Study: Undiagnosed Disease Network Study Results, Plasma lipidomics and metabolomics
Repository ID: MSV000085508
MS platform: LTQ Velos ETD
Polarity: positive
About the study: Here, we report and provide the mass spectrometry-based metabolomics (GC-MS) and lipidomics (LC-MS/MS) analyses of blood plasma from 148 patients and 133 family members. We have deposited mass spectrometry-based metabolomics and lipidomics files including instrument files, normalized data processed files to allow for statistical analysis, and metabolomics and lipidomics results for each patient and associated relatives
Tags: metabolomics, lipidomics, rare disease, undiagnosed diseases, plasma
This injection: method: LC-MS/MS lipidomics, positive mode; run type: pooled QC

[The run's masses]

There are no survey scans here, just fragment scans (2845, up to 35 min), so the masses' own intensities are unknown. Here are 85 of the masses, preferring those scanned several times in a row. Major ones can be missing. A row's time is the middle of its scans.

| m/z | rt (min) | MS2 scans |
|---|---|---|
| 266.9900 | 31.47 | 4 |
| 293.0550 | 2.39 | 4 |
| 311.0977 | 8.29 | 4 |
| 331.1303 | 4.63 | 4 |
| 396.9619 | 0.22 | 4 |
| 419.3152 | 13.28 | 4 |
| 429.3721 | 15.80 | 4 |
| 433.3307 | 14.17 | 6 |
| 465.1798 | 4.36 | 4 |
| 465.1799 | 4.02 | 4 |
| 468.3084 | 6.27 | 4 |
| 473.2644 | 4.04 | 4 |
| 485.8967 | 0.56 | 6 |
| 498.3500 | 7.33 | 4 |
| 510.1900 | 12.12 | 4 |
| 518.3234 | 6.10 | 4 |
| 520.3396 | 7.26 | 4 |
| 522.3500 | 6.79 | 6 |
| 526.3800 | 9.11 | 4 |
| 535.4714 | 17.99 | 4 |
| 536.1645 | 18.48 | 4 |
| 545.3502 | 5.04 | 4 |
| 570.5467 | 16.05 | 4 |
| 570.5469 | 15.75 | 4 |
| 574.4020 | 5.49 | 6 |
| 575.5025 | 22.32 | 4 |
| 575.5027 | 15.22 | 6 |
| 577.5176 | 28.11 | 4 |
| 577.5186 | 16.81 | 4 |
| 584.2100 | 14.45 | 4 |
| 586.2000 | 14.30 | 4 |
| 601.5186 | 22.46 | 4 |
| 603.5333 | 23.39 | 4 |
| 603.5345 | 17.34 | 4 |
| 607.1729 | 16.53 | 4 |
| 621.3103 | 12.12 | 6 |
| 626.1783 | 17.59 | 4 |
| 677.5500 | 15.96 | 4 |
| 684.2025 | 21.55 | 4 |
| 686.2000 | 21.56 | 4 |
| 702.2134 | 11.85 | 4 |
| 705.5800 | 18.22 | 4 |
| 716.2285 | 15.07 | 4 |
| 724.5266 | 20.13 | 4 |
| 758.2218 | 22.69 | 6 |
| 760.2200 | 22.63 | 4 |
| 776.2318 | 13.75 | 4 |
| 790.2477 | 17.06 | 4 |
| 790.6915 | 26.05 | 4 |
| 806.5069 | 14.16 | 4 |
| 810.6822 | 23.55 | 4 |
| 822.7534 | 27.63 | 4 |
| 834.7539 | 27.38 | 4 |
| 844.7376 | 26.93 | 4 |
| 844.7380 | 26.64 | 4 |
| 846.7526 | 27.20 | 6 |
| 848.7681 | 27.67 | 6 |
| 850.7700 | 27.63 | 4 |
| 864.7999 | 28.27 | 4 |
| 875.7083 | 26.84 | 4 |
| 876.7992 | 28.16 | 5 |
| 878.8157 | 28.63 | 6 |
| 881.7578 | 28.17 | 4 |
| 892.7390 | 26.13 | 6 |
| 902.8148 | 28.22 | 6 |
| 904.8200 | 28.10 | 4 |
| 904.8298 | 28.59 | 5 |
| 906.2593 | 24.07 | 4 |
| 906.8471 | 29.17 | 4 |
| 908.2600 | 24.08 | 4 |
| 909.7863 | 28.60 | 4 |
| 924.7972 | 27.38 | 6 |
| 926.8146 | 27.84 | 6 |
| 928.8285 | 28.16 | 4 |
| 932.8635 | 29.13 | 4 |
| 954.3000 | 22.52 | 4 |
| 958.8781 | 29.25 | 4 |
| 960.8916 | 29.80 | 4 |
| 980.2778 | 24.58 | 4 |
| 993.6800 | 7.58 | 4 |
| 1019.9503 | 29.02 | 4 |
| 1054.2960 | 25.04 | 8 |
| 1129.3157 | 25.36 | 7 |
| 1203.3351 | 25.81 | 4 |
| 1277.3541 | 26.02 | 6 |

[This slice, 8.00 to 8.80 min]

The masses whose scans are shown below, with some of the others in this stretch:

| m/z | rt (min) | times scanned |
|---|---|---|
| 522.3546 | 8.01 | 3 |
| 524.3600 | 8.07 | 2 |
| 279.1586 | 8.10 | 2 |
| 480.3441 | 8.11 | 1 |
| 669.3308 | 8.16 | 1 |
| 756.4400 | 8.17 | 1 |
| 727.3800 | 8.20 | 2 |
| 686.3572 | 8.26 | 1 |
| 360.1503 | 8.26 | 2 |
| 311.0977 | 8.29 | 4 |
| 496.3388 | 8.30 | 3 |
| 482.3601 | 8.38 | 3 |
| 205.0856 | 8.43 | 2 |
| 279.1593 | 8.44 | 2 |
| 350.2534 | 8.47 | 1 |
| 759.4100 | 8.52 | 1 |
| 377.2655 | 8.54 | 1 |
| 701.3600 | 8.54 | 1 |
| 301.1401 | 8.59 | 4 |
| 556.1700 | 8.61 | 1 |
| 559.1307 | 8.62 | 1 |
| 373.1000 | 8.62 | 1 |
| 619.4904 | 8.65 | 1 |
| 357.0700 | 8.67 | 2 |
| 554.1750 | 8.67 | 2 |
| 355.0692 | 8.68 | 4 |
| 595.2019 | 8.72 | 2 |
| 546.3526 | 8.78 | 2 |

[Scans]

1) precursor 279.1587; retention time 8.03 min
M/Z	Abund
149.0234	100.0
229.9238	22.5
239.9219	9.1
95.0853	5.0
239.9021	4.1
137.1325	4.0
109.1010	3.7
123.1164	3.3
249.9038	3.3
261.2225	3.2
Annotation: C16H23O4+; most likely C16H22O4 as [M+H]+. No structure assigned. Likely class: Benzene and substituted derivatives. A better scan would help confirm this.
Assigned peaks:
95.0853 C7H11+
149.0234 C8H5O3+

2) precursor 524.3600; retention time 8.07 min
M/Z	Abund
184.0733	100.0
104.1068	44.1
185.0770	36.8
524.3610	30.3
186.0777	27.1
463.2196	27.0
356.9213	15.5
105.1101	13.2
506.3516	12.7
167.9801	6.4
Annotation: Best ion formula, uncertain: C26H53NO7P+. What was isolated is the M+2 isotope of that ion.

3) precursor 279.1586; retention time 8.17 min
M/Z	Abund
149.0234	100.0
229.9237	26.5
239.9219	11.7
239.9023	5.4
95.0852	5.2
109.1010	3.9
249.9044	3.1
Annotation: Tentatively Dibutyl phthalate, CCCCOC(=O)c1ccccc1C(=O)OCCCC or a related isomer (C16H22O4, [M+H]+).
Assigned peaks:
95.0852 C7H11+
149.0234 C8H5O3+

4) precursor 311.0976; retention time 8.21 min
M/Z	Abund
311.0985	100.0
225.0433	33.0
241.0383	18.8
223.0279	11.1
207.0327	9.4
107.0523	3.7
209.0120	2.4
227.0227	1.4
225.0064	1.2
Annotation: Likely siloxane background ion.

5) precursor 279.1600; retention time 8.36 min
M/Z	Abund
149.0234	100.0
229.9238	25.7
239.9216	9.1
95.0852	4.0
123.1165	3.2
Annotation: C16H23O4+; most likely C16H22O4 as [M+H]+. No structure assigned. A better scan would help confirm this.
Structure candidates for C16H22O4 [M+H]+, most likely first:
Dibutyl phthalate, CCCCOC(=O)c1ccccc1C(=O)OCCCC (36%)
Octyl hydrogen phthalate, CCCCCCCCOC(=O)c1ccccc1C(=O)O (6%)
Diisobutyl phthalate, CC(C)COC(=O)c1ccccc1C(=O)OCC(C)C (4%)
none of these (54%)
Assigned peaks:
149.0234 C8H5O3+

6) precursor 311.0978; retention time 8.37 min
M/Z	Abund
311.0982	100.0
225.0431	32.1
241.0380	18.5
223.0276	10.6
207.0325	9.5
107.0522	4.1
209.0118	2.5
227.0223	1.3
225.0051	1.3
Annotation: Likely siloxane background ion.

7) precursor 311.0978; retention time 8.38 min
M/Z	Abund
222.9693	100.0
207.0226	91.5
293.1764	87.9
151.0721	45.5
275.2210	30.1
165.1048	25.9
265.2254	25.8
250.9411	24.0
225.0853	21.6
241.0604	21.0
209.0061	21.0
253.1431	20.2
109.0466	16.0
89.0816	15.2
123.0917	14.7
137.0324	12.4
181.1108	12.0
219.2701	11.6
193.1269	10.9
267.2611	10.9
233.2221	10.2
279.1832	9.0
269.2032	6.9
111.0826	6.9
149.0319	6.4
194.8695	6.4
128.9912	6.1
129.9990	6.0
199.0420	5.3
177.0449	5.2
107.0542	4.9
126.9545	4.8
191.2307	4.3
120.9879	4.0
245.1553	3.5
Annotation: Likely siloxane background ion. A better scan would help confirm this.

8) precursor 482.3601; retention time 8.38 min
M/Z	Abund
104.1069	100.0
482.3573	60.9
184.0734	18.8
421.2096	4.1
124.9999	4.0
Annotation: Tentative formulas, best first: C24H53NO6P+, score 0.54. Top candidate: [M+H]+ of C24H52NO6P. If C24H53NO6P+: fragment formulas: 184.0734 C5H15NO4P+, 104.1069 C5H14NO+. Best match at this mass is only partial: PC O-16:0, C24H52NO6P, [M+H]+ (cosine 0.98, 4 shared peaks).

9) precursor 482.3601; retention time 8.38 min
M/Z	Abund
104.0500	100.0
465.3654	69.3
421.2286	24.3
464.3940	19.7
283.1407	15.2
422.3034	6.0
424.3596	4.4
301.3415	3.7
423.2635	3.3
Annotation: The ion is C24H53NO6P+. A better scan would help confirm this. Some main peaks are unassigned, so the spectrum may be mixed.

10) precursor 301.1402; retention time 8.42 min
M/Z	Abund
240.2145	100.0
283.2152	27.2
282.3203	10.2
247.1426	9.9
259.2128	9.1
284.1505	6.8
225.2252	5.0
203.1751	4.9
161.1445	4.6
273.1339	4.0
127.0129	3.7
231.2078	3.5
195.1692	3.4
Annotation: The ion is C16H22NaO4+. Another ion of the same compound would help confirm this. Some main peaks are unassigned, so the spectrum may be mixed.

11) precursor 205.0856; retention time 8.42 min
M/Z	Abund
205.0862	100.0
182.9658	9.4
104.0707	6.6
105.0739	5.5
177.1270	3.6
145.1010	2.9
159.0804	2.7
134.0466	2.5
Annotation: Best ion formula, uncertain: C12H13O3+. A better scan would help confirm this.

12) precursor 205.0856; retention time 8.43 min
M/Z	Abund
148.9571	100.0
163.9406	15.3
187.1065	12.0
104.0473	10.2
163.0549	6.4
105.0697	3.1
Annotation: Best ion formula, uncertain: C12H13O3+. A better scan would help confirm this. Some main peaks are unassigned, so the spectrum may be mixed.

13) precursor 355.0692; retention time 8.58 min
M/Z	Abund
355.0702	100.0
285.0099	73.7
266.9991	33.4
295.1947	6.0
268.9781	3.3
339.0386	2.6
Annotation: Likely siloxane background ion.

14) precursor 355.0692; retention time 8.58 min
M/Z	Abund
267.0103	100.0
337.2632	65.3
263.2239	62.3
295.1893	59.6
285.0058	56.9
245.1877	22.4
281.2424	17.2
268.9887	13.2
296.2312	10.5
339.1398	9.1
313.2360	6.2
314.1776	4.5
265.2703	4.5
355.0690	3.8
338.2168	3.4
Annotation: Likely siloxane background ion. A better scan would help confirm this.

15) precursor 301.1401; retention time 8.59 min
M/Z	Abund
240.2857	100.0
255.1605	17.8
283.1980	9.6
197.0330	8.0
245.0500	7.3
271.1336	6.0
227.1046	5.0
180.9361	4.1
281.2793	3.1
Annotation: The ion is C16H22NaO4+. Another ion of the same compound would help confirm this. Some main peaks are unassigned, so the spectrum may be mixed.

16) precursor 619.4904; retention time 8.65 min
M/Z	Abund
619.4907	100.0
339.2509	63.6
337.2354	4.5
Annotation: Best ion formula, uncertain: C36H68NaO6+. A better scan would help confirm this.
Assigned peaks:
337.2354 C18H34NaO4+
339.2509 C18H36NaO4+
619.4907 C36H68NaO6+ precursor

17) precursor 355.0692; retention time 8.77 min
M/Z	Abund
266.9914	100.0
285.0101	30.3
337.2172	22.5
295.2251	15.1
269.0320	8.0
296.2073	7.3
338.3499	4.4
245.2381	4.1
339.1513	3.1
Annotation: Likely siloxane background ion. A better scan would help confirm this.

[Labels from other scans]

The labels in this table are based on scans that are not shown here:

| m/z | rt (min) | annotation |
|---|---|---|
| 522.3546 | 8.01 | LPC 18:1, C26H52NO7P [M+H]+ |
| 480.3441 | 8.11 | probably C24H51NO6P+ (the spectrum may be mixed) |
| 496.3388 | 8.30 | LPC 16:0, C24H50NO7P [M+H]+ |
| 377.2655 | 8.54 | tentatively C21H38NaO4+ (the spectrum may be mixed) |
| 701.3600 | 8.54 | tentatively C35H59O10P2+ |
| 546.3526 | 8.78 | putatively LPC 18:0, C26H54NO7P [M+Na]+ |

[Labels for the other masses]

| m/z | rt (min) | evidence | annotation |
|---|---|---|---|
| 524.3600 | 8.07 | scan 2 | perhaps an isotope peak of C26H53NO7P+ |
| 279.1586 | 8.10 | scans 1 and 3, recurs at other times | tentatively Dibutyl phthalate or an isomer, C16H22O4 [M+H]+, usually a lab contaminant (perhaps background, or a peak's tail) |
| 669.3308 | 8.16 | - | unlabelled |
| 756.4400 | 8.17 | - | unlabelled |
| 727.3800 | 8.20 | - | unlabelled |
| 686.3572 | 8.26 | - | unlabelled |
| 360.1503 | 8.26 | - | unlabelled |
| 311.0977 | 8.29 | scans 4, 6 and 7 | probably a siloxane background ion |
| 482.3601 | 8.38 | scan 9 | probably C24H53NO6P+ (the spectrum may be mixed) |
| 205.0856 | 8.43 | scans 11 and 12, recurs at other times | tentatively C12H13O3+ (perhaps background, or a peak's tail) |
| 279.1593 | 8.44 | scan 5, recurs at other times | probably C16H22O4 [M+H]+ (perhaps background, or a peak's tail) |
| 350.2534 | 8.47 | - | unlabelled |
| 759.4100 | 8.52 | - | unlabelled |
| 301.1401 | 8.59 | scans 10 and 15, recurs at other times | probably C16H22NaO4+ (the spectrum may be mixed) (perhaps background, or a peak's tail) |
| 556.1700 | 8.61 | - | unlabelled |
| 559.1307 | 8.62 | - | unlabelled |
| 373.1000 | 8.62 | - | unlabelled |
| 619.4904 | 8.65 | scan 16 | tentatively C36H68NaO6+ |
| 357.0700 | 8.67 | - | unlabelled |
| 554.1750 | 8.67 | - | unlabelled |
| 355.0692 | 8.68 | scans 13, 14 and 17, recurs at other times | probably a siloxane background ion (perhaps background, or a peak's tail) |
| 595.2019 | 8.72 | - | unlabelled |